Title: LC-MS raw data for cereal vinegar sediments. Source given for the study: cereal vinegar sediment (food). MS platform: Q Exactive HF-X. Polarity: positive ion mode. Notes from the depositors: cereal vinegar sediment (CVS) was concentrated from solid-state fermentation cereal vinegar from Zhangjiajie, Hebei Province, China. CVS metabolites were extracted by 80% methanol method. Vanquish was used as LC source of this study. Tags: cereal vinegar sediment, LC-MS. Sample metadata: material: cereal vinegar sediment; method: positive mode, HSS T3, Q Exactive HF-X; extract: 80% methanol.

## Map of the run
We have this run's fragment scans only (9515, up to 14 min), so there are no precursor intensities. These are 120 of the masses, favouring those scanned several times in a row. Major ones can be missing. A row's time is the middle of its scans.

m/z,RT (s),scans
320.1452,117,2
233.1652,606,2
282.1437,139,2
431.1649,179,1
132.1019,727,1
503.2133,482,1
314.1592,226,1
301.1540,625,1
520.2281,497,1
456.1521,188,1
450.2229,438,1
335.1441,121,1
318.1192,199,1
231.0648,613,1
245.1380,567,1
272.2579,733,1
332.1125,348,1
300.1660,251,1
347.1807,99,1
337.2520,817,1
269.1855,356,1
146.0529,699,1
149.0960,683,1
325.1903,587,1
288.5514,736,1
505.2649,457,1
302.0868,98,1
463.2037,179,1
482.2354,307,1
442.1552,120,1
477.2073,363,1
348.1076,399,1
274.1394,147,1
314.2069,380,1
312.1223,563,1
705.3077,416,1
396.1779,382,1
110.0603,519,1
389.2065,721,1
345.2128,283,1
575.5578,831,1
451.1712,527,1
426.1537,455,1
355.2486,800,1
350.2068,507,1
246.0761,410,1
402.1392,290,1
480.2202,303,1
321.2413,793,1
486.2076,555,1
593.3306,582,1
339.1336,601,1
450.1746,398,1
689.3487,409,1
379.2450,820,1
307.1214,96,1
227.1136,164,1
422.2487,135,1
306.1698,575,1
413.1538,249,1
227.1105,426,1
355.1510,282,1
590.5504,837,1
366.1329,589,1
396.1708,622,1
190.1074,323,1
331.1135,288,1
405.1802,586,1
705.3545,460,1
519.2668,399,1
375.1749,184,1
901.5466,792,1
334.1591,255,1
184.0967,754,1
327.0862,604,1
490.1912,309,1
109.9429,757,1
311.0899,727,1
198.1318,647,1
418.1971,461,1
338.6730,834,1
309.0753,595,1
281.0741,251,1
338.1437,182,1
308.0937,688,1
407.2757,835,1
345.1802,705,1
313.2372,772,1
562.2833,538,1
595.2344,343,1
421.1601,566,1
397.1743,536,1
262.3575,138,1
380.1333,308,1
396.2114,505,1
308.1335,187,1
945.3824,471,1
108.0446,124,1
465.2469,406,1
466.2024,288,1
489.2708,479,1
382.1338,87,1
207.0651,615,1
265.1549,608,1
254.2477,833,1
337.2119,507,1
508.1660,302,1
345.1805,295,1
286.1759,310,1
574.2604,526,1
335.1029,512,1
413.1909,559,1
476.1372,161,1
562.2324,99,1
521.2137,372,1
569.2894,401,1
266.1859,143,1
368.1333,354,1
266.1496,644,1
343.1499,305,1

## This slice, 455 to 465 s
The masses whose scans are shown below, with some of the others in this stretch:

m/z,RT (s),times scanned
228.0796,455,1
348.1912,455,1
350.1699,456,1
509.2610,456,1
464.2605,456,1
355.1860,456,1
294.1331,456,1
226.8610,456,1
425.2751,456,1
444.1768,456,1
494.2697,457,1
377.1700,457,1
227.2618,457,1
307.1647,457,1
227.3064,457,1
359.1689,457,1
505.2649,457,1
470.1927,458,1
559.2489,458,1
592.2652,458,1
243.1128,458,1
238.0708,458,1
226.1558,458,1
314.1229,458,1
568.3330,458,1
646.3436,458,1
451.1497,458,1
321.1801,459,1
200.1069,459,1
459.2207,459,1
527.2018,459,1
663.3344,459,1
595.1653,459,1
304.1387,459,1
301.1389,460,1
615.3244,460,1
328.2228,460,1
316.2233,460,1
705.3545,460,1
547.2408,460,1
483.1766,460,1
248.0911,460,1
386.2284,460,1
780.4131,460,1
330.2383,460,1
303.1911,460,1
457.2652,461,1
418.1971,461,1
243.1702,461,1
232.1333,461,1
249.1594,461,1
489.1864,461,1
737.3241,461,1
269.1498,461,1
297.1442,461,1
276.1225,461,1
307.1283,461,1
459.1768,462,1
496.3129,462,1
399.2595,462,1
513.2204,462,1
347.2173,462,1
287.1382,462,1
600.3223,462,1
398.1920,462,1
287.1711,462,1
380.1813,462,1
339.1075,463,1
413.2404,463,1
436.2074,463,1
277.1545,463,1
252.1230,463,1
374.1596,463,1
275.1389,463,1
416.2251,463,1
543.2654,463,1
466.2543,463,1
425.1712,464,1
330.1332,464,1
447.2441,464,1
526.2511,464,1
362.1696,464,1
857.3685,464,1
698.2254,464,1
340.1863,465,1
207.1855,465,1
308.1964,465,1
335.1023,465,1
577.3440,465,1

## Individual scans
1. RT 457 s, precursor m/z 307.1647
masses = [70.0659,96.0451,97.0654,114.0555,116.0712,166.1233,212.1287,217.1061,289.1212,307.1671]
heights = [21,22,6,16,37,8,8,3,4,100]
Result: Composition C16H23N2O4+; not identified further. Estimated probability 0.94. Likely class: Carboxylic acids and derivatives.
Assigned peaks: 307.1671 precursor; 212.1287 C11H18NO3+ (loss of C5H5NO); 166.1233 C10H16NO+ (loss of C6H7NO3); 116.0712 C5H10NO2+ (loss of C11H13NO2); 114.0555 C5H8NO2+ (loss of C11H15NO2); 97.0654 C6H9O+; 96.0451 C5H6NO+; 70.0659 C4H8N+

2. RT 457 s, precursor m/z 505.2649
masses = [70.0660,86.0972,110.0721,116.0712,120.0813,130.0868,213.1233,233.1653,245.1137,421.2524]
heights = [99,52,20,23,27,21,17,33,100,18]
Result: Likely formula C25H36N4O7 ([M+H]+, ion C25H37N4O7+). Estimated probability 1.00.
Assigned peaks: 245.1137 C10H17N2O5+; 233.1653 C14H21N2O+; 130.0868 C6H12NO2+; 120.0813 C8H10N+; 116.0712 C5H10NO2+; 110.0721 C5H8N3+; 86.0972 C5H12N+; 70.0660 C4H8N+

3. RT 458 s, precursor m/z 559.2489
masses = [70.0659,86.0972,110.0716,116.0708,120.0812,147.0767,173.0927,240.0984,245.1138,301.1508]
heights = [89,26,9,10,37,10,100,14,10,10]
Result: Fragments with one fitting formula: 173.0927 C7H13N2O3+, 147.0767 C5H11N2O3+, 120.0812 C8H10N+, 116.0708 C5H10NO2+, 110.0716 C5H8N3+, 86.0972 C5H12N+, 70.0659 C4H8N+. No confident formula. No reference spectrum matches.

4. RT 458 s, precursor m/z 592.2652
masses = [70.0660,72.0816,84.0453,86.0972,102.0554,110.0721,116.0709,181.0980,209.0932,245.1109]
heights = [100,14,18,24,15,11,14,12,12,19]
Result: Fragments with one fitting formula: 116.0709 C5H10NO2+, 110.0721 C5H8N3+, 102.0554 C4H8NO2+, 86.0972 C5H12N+, 84.0453 C4H6NO+, 72.0816 C4H10N+, 70.0660 C4H8N+. Formula candidates: C32H38N3O8+, score 0.08. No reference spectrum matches.

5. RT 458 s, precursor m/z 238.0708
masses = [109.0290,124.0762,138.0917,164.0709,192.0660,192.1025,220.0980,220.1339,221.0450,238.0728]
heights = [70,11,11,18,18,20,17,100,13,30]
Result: Likely formula C11H11NO5 ([M+H]+, ion C11H12NO5+).

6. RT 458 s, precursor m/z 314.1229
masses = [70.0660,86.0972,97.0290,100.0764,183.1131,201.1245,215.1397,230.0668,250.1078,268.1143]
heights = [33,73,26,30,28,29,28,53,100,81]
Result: Best ion formula, uncertain: C14H20NO7+. Estimated probability 0.81. Likely class: Carboxylic acids and derivatives.
Assigned peaks: 250.1078 C13H16NO4+ (loss of CH2O2 + H2O); 230.0668 C9H12NO6+ (loss of C5H8O); 100.0764 C5H10NO+; 97.0290 C5H5O2+; 86.0972 C5H12N+; 70.0660 C4H8N+

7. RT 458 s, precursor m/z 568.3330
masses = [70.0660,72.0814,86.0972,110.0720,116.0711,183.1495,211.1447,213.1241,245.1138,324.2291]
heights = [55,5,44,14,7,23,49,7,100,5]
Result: Likely formula C27H45N5O8 ([M+H]+, ion C27H46N5O8+). Estimated probability 0.98.
Assigned peaks: 324.2291 C17H30N3O3+; 245.1138 C10H17N2O5+; 213.1241 C10H17N2O3+; 211.1447 C11H19N2O2+; 183.1495 C10H19N2O+; 116.0711 C5H10NO2+; 110.0720 C5H8N3+; 86.0972 C5H12N+; 72.0814 C4H10N+; 70.0660 C4H8N+

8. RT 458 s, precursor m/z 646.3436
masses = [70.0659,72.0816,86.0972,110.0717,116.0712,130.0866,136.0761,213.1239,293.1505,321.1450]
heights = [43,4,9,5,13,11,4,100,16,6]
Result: Composition C32H48N5O9+; not identified further. Estimated probability 0.91.
Assigned peaks: 321.1450 C16H21N2O5+; 293.1505 C15H21N2O4+; 213.1239 C10H17N2O3+; 136.0761 C8H10NO+; 130.0866 C6H12NO2+; 116.0712 C5H10NO2+; 110.0717 C5H8N3+; 86.0972 C5H12N+; 72.0816 C4H10N+; 70.0659 C4H8N+

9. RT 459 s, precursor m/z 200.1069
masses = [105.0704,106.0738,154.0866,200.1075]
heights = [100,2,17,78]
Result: Composition C13H14NO+; not identified further. Estimated probability 0.98.
Assigned peaks: 200.1075 precursor; 105.0704 C8H9+ (loss of C5H5NO)
Ranked candidates for C13H14NO [M]+: 1-(2-phenylethyl)pyridin-1-ium-3-ol, Oc1ccc[n+](CCc2ccccc2)c1: 15%; 1-[(3-methylphenyl)methyl]pyridin-1-ium-3-ol, Cc1cccc(C[n+]2cccc(O)c2)c1: 14%; 1-[(2-methylphenyl)methyl]pyridin-1-ium-3-ol, Cc1ccccc1C[n+]1cccc(O)c1: 4%; other: 67%

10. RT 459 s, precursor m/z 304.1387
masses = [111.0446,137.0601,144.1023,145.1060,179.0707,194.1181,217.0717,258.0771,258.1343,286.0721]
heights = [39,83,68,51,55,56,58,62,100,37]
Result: Composition C13H22NO7+; not identified further. Estimated probability 0.98.
Assigned peaks: 258.1343 C12H20NO5+ (loss of CH2O2); 217.0717 C9H13O6+ (loss of C4H9NO); 194.1181 C11H16NO2+ (loss of C2H6O5); 179.0707 C10H11O3+; 144.1023 C7H14NO2+ (loss of C6H8O5); 137.0601 C8H9O2+ (loss of C5H13NO5); 111.0446 C6H7O2+ (loss of C7H15NO5)

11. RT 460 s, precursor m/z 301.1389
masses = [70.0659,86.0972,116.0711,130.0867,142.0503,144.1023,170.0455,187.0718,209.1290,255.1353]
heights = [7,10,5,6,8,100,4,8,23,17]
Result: Best ion formula, uncertain: C13H21N2O6+. Another ion of the same compound would help confirm this. Estimated probability 0.76.
Assigned peaks: 255.1353 C12H19N2O4+ (loss of CH2O2); 209.1290 C11H17N2O2+ (loss of C2H4O4); 187.0718 C7H11N2O4+ (loss of C6H10O2); 170.0455 C7H8NO4+ (loss of C6H13NO2); 144.1023 C7H14NO2+ (loss of C6H7NO4); 142.0503 C6H8NO3+ (loss of C7H13NO3); 130.0867 C6H12NO2+ (loss of C7H9NO4); 116.0711 C5H10NO2+ (loss of C8H11NO4); 86.0972 C5H12N+; 70.0659 C4H8N+

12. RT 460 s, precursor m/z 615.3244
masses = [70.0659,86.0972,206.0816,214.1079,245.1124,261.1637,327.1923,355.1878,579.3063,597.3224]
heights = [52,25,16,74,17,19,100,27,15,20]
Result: Neutral losses: 2 H2O to 579.3063. Fragments with one fitting formula: 86.0972 C5H12N+, 70.0659 C4H8N+. No confident formula. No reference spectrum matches.

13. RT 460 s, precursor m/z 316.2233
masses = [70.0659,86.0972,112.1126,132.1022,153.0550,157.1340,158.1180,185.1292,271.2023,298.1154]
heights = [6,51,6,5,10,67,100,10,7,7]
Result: Likely formula C15H29N3O4 ([M+H]+, ion C15H30N3O4+). Estimated probability 0.99.
Assigned peaks: 271.2023 C14H27N2O3+ (loss of CH3NO); 185.1292 C9H17N2O2+ (loss of C6H13NO2); 158.1180 C8H16NO2+ (loss of C7H14N2O2); 157.1340 C8H17N2O+ (loss of C7H13NO3); 153.0550 C8H9O3+; 132.1022 C6H14NO2+ (loss of C9H16N2O2); 112.1126 C7H14N+; 86.0972 C5H12N+; 70.0659 C4H8N+

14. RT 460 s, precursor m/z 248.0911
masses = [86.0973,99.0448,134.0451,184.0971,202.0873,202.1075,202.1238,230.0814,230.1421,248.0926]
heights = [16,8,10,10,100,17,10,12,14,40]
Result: Composition C13H14NO4+; not identified further. Estimated probability 1.00.
Assigned peaks: 248.0926 precursor; 230.0814 C13H12NO3+ (loss of H2O); 202.0873 C12H12NO2+ (loss of CH2O2); 134.0451 C4H8NO4+ (loss of C9H6); 99.0448 C5H7O2+ (loss of C8H7NO2)

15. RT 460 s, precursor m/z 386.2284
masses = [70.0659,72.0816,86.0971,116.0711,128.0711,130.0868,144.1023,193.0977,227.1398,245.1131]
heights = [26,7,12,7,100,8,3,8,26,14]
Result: Composition C18H32N3O6+; not identified further. Estimated probability 0.97.
Assigned peaks: 227.1398 C11H19N2O3+ (loss of C7H13NO3); 193.0977 C10H13N2O2+ (loss of C8H19NO4); 130.0868 C6H12NO2+; 128.0711 C6H10NO2+; 116.0711 C5H10NO2+; 86.0971 C5H12N+; 72.0816 C4H10N+; 70.0659 C4H8N+

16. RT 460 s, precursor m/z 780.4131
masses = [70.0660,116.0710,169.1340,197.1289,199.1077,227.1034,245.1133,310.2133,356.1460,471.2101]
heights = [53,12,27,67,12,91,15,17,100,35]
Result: Likely formula C36H57N7O12 ([M+H]+, ion C36H58N7O12+). Estimated probability 0.97. Likely class: Polypeptides.
Assigned peaks: 471.2101 C20H31N4O9+; 310.2133 C16H28N3O3+; 245.1133 C8H15N5O4+•; 227.1034 C10H15N2O4+; 199.1077 C9H15N2O3+; 197.1289 C10H17N2O2+; 169.1340 C9H17N2O+; 116.0710 C5H10NO2+; 70.0660 C4H8N+

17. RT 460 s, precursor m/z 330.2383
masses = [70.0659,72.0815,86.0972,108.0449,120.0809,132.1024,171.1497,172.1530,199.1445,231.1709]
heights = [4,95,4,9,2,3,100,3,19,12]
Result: Likely formula C16H31N3O4 ([M+H]+, ion C16H32N3O4+). Estimated probability 0.98.
Assigned peaks: 231.1709 C11H23N2O3+ (loss of C5H9NO); 199.1445 C10H19N2O2+ (loss of C6H13NO2); 171.1497 C9H19N2O+ (loss of C7H13NO3); 108.0449 C6H6NO+; 86.0972 C5H12N+; 72.0815 C4H10N+
Ranked candidates for C16H31N3O4 [M+H]+: Val-Val-Leu, CC(C)CC(NC(=O)C(NC(=O)C(N)C(C)C)C(C)C)C(=O)O: 29%; Val-Val-Ile, CCC(C)C(NC(=O)C(NC(=O)C(N)C(C)C)C(C)C)C(=O)O: 18%; other: 53%

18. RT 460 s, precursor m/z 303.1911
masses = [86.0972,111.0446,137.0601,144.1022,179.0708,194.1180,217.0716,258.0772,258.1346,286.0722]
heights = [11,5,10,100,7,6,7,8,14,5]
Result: Likely formula C14H26N2O5 ([M+H]+, ion C14H27N2O5+). Estimated probability 0.81. Likely class: Carboxylic acids and derivatives.
Assigned peaks: 258.1346 C12H20NO5+ (loss of C2H7N); 194.1180 C11H16NO2+; 144.1022 C7H14NO2+ (loss of C7H13NO3); 137.0601 C8H9O2+; 111.0446 C6H7O2+ (loss of C8H20N2O3); 86.0972 C5H12N+

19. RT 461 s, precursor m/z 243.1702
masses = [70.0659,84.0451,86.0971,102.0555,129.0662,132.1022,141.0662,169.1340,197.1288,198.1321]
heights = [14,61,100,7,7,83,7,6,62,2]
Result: Best ion formula, uncertain: C12H23N2O3+. Estimated probability 0.83.
Assigned peaks: 197.1288 C10H17N2O2+ (loss of C2H6O); 169.1340 C9H17N2O+ (loss of C3H6O2); 141.0662 C6H9N2O2+ (loss of C6H14O); 132.1022 C6H14NO2+ (loss of C6H9NO); 129.0662 C5H9N2O2+ (loss of C7H14O); 102.0555 C4H8NO2+ (loss of C8H15NO); 86.0971 C5H12N+ (loss of C7H11NO3); 84.0451 C4H6NO+ (loss of C8H17NO2); 70.0659 C4H8N+ (loss of C8H15NO3)

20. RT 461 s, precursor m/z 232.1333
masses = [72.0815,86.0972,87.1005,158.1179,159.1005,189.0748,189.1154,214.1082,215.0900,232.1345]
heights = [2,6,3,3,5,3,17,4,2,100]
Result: Composition C14H18NO2+; not identified further. Estimated probability 1.00.
Assigned peaks: 232.1345 precursor; 189.1154 C12H15NO+•; 86.0972 C5H12N+ (loss of C9H6O2); 72.0815 C4H10N+ (loss of C10H8O2)

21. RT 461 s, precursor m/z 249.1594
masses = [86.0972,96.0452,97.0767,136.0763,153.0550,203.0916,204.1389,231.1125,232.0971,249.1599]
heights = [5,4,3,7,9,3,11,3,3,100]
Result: Composition C14H21N2O2+; not identified further. Another ion of the same compound would help confirm this. Estimated probability 0.94.
Assigned peaks: 249.1599 precursor; 204.1389 C13H18NO+ (loss of CH3NO); 136.0763 C8H10NO+ (loss of C6H11NO); 97.0767 C5H9N2+ (loss of C9H12O2); 96.0452 C5H6NO+ (loss of C9H15NO); 86.0972 C5H12N+ (loss of C9H9NO2)

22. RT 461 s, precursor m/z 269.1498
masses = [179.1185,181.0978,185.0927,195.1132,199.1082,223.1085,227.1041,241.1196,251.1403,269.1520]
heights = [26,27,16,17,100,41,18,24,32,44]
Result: Best ion formula, uncertain: C13H21N2O4+. Estimated probability 0.78.
Assigned peaks: 269.1520 precursor; 251.1403 C13H19N2O3+ (loss of H2O); 241.1196 C11H17N2O4+ (loss of C2H4); 227.1041 C10H15N2O4+ (loss of C3H6); 223.1085 C11H15N2O3+ (loss of C2H6O); 199.1082 C9H15N2O3+ (loss of C4H6O); 195.1132 C10H15N2O2+ (loss of C3H6O2); 185.0927 C8H13N2O3+ (loss of C5H8O); 181.0978 C9H13N2O2+ (loss of C4H8O2); 179.1185 C10H15N2O+ (loss of C3H6O3)

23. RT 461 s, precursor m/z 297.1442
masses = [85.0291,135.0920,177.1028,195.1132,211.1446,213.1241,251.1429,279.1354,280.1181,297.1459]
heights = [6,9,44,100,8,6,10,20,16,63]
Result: Composition C14H21N2O5+; not identified further. Estimated probability 0.95.
Assigned peaks: 297.1459 precursor; 279.1354 C14H19N2O4+ (loss of H2O); 213.1241 C10H17N2O3+ (loss of C4H4O2); 211.1446 C11H19N2O2+ (loss of C3H2O3); 195.1132 C10H15N2O2+ (loss of C4H6O3); 177.1028 C10H13N2O+ (loss of C4H8O4); 135.0920 C8H11N2+ (loss of C6H10O5); 85.0291 C4H5O2+

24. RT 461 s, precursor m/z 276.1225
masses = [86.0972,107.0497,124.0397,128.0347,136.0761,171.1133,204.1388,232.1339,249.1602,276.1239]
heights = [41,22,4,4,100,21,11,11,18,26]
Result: Composition C15H18NO4+; not identified further. Estimated probability 1.00.
Assigned peaks: 276.1239 precursor; 232.1339 C14H18NO2+ (loss of CO2); 204.1388 C13H18NO+ (loss of C2O3); 136.0761 C8H10NO+ (loss of C7H8O3); 128.0347 C5H6NO3+ (loss of C10H12O); 124.0397 C6H6NO2+ (loss of C9H12O2); 107.0497 C7H7O+ (loss of C8H11NO3); 86.0972 C5H12N+ (loss of C10H6O4)

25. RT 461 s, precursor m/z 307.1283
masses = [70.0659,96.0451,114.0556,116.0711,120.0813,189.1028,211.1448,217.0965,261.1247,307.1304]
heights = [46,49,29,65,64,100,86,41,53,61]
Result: Likely formula C15H18N2O5 ([M+H]+, ion C15H19N2O5+). Estimated probability 0.86.
Assigned peaks: 307.1304 precursor; 261.1247 C14H17N2O3+ (loss of CH2O2); 189.1028 C11H13N2O+ (loss of C4H6O4); 120.0813 C8H10N+ (loss of C7H9NO5); 116.0711 C5H10NO2+ (loss of C10H9NO3); 114.0556 C5H8NO2+ (loss of C10H11NO3); 96.0451 C5H6NO+; 70.0659 C4H8N+

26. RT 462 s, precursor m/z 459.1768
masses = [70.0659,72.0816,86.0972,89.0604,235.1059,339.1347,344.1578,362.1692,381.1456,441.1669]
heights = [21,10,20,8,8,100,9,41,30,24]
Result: Likely formula C23H26N2O8 ([M+H]+, ion C23H27N2O8+). Estimated probability 0.95.
Assigned peaks: 441.1669 C23H25N2O7+ (loss of H2O); 381.1456 C21H21N2O5+ (loss of C2H6O3); 339.1347 C19H19N2O4+ (loss of C4H8O4); 89.0604 C4H9O2+; 86.0972 C5H12N+; 72.0816 C4H10N+; 70.0659 C4H8N+

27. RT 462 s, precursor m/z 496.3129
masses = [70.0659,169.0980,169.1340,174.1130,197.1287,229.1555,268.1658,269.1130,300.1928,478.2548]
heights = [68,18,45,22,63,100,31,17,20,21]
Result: Likely formula C24H41N5O6 ([M+H]+, ion C24H42N5O6+). Estimated probability 1.00.
Assigned peaks: 300.1928 C14H26N3O4+ (loss of C10H16N2O2); 269.1130 C10H15N5O4+•; 268.1658 C13H22N3O3+; 229.1555 C11H21N2O3+; 197.1287 C10H17N2O2+; 174.1130 C8H16NO3+; 169.1340 C9H17N2O+; 169.0980 C8H13N2O2+; 70.0659 C4H8N+

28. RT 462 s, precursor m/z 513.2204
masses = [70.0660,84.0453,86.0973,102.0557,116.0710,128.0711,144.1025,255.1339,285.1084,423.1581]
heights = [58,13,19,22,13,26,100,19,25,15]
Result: Fragments with one fitting formula: 144.1025 C7H14NO2+, 128.0711 C6H10NO2+, 116.0710 C5H10NO2+, 102.0557 C4H8NO2+, 86.0973 C5H12N+, 84.0453 C4H6NO+, 70.0660 C4H8N+. No confident formula. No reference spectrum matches.

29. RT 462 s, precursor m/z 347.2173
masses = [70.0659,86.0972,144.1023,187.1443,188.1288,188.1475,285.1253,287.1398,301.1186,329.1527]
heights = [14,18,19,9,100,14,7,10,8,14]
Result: Likely formula C16H30N2O6 ([M+H]+, ion C16H31N2O6+). Estimated probability 0.98. Likely class: Carboxylic acids and derivatives.
Assigned peaks: 188.1288 C9H18NO3+ (loss of C7H13NO3); 187.1443 C9H19N2O2+ (loss of C7H12O4); 144.1023 C7H14NO2+; 86.0972 C5H12N+; 70.0659 C4H8N+

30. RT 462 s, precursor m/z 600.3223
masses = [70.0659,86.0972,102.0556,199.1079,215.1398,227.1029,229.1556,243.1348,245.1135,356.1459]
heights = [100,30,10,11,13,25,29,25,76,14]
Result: Best ion formula, uncertain: C27H46N5O10+. Estimated probability 0.57.
Assigned peaks: 356.1459 C15H22N3O7+; 245.1135 C10H17N2O5+; 243.1348 C11H19N2O4+; 229.1556 C11H21N2O3+; 227.1029 C10H15N2O4+; 215.1398 C10H19N2O3+; 199.1079 C9H15N2O3+; 102.0556 C4H8NO2+; 86.0972 C5H12N+; 70.0659 C4H8N+

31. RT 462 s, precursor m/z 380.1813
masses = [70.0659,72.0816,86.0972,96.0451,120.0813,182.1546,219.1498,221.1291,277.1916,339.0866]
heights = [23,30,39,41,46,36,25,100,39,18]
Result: Likely formula C18H25N3O6 ([M+H]+, ion C18H26N3O6+). Estimated probability 0.99.
Assigned peaks: 277.1916 C16H25N2O2+ (loss of C2HNO4); 221.1291 C12H17N2O2+ (loss of C6H9NO4); 219.1498 C13H19N2O+ (loss of C5H7NO5); 182.1546 C11H20NO+ (loss of C7H6N2O5); 120.0813 C8H10N+; 96.0451 C5H6NO+; 86.0972 C5H12N+; 72.0816 C4H10N+; 70.0659 C4H8N+

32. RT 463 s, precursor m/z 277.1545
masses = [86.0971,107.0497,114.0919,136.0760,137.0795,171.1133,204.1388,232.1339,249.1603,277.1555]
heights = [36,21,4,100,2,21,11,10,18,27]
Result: Cyclo(Tyr-Leu), C15H20N2O3, [M+H]+, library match (level 2). SMILES c1cc(CC2NC(=O)C(CC(C)C)NC2=O)ccc1O Regioisomers cannot be ruled out by MS2. Compound class: Organic acids and derivatives > Carboxylic acids and derivatives.
Assigned peaks: 277.1555 precursor; 249.1603 C14H21N2O2+ (loss of CO); 232.1339 C14H18NO2+ (loss of CH3NO); 171.1133 C8H15N2O2+ (loss of C7H6O); 136.0760 C8H10NO+ (loss of C7H11NO2); 107.0497 C7H7O+ (loss of C8H14N2O2); 86.0971 C5H12N+ (loss of C10H9NO3)

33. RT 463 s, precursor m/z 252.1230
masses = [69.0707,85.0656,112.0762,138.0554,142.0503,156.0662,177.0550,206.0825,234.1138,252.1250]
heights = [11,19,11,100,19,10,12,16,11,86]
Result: Likely formula C13H17NO4 ([M+H]+, ion C13H18NO4+). Estimated probability 0.83.
Assigned peaks: 252.1250 precursor; 234.1138 C13H16NO3+ (loss of H2O); 206.0825 C11H12NO3+ (loss of C2H6O); 177.0550 C10H9O3+ (loss of C3H9NO); 156.0662 C7H10NO3+ (loss of C6H8O); 142.0503 C6H8NO3+ (loss of C7H10O); 138.0554 C7H8NO2+ (loss of C6H10O2); 112.0762 C6H10NO+ (loss of C7H8O3); 85.0656 C5H9O+ (loss of C8H9NO3); 69.0707 C5H9+ (loss of C8H9NO4)

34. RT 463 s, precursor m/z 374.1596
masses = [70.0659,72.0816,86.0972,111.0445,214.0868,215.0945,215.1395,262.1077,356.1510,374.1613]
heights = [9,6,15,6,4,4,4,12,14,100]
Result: Composition C20H24NO6+; not identified further. Estimated probability 0.96.
Assigned peaks: 374.1613 precursor; 356.1510 C20H22NO5+ (loss of H2O); 262.1077 C14H16NO4+ (loss of C6H8O2); 215.0945 C13H13NO2+•; 214.0868 C13H12NO2+ (loss of C7H12O4); 111.0445 C6H7O2+; 86.0972 C5H12N+; 72.0816 C4H10N+; 70.0659 C4H8N+

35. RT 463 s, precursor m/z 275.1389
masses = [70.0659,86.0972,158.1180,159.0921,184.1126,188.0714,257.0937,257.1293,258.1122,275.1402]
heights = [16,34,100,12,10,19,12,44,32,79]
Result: Composition C15H19N2O3+; not identified further. Possibly formed in the source.

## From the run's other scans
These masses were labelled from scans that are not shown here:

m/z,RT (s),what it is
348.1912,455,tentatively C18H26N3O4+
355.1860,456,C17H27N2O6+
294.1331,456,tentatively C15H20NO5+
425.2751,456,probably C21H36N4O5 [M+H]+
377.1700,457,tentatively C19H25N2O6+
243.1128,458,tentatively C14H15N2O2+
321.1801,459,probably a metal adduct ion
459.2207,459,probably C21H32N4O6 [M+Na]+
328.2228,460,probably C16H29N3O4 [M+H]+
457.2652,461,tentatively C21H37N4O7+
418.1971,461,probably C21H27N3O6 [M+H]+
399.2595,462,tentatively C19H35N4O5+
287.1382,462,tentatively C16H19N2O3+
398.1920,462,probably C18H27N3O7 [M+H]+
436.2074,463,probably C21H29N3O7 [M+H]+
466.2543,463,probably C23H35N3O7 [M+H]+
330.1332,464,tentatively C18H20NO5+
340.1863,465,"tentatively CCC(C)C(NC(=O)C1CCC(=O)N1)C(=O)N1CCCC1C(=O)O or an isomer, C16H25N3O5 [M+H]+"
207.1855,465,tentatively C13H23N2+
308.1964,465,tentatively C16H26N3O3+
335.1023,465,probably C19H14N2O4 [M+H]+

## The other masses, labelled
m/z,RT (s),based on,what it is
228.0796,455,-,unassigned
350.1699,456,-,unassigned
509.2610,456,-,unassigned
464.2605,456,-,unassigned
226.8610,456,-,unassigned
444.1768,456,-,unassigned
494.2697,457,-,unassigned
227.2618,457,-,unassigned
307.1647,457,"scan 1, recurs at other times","C16H23N2O4+ (perhaps background, or a peak's tail)"
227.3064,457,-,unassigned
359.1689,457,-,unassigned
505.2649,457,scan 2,probably C25H36N4O7 [M+H]+
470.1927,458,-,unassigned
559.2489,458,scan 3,unassigned
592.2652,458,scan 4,unassigned
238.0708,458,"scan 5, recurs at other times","probably C11H11NO5 [M+H]+ (perhaps background, or a peak's tail)"
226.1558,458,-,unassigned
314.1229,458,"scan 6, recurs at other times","tentatively C14H20NO7+ (perhaps background, or a peak's tail)"
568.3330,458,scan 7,probably C27H45N5O8 [M+H]+
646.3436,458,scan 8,C32H48N5O9+
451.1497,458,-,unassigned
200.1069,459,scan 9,C13H14NO+
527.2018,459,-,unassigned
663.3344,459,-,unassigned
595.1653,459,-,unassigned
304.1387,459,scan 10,C13H22NO7+
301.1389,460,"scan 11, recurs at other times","tentatively C13H21N2O6+ (perhaps background, or a peak's tail)"
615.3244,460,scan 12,unassigned
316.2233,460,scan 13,probably C15H29N3O4 [M+H]+
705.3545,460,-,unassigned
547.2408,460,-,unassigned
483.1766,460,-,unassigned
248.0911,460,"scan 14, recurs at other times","C13H14NO4+ (perhaps background, or a peak's tail)"
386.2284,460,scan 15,C18H32N3O6+
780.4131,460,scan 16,probably C36H57N7O12 [M+H]+
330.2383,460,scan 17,probably C16H31N3O4 [M+H]+
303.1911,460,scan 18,probably C14H26N2O5 [M+H]+
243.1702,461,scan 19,tentatively C12H23N2O3+
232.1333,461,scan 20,C14H18NO2+
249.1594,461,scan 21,probably C14H21N2O2+
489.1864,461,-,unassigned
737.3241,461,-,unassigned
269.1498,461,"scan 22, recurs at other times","tentatively C13H21N2O4+ (perhaps background, or a peak's tail)"
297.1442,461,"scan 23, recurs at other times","C14H21N2O5+ (perhaps background, or a peak's tail)"
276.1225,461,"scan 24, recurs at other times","C15H18NO4+ (perhaps background, or a peak's tail)"
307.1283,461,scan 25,probably C15H18N2O5 [M+H]+
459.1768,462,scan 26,probably C23H26N2O8 [M+H]+
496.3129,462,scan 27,probably C24H41N5O6 [M+H]+
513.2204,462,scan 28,unassigned
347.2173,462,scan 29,probably C16H30N2O6 [M+H]+
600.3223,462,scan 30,tentatively C27H46N5O10+
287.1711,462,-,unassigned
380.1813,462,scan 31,probably C18H25N3O6 [M+H]+
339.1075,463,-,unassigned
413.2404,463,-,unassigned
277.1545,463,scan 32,"putatively Cyclo(Tyr-Leu) or an isomer, C15H20N2O3 [M+H]+"
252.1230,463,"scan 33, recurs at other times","probably C13H17NO4 [M+H]+ (perhaps background, or a peak's tail)"
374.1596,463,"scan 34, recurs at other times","C20H24NO6+ (perhaps background, or a peak's tail)"
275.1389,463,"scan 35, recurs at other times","probably C15H19N2O3+ (perhaps background, or a peak's tail)"
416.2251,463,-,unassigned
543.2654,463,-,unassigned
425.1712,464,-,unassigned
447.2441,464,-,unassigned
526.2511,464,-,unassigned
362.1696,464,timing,probably [M+Na]+ of the molecule that gives 340.1863 (tentatively CCC(C)C(NC(=O)C1CCC(=O)N1)C(=O)N1CCCC1C(=O)O or an isomer)
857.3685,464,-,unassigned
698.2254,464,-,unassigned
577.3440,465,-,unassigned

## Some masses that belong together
- At 465 s, 2 masses probably come from one molecule, tentatively CCC(C)C(NC(=O)C1CCC(=O)N1)C(=O)N1CCCC1C(=O)O or an isomer (C16H25N3O5): 340.1863 [M+H]+ and 362.1696 [M+Na]+.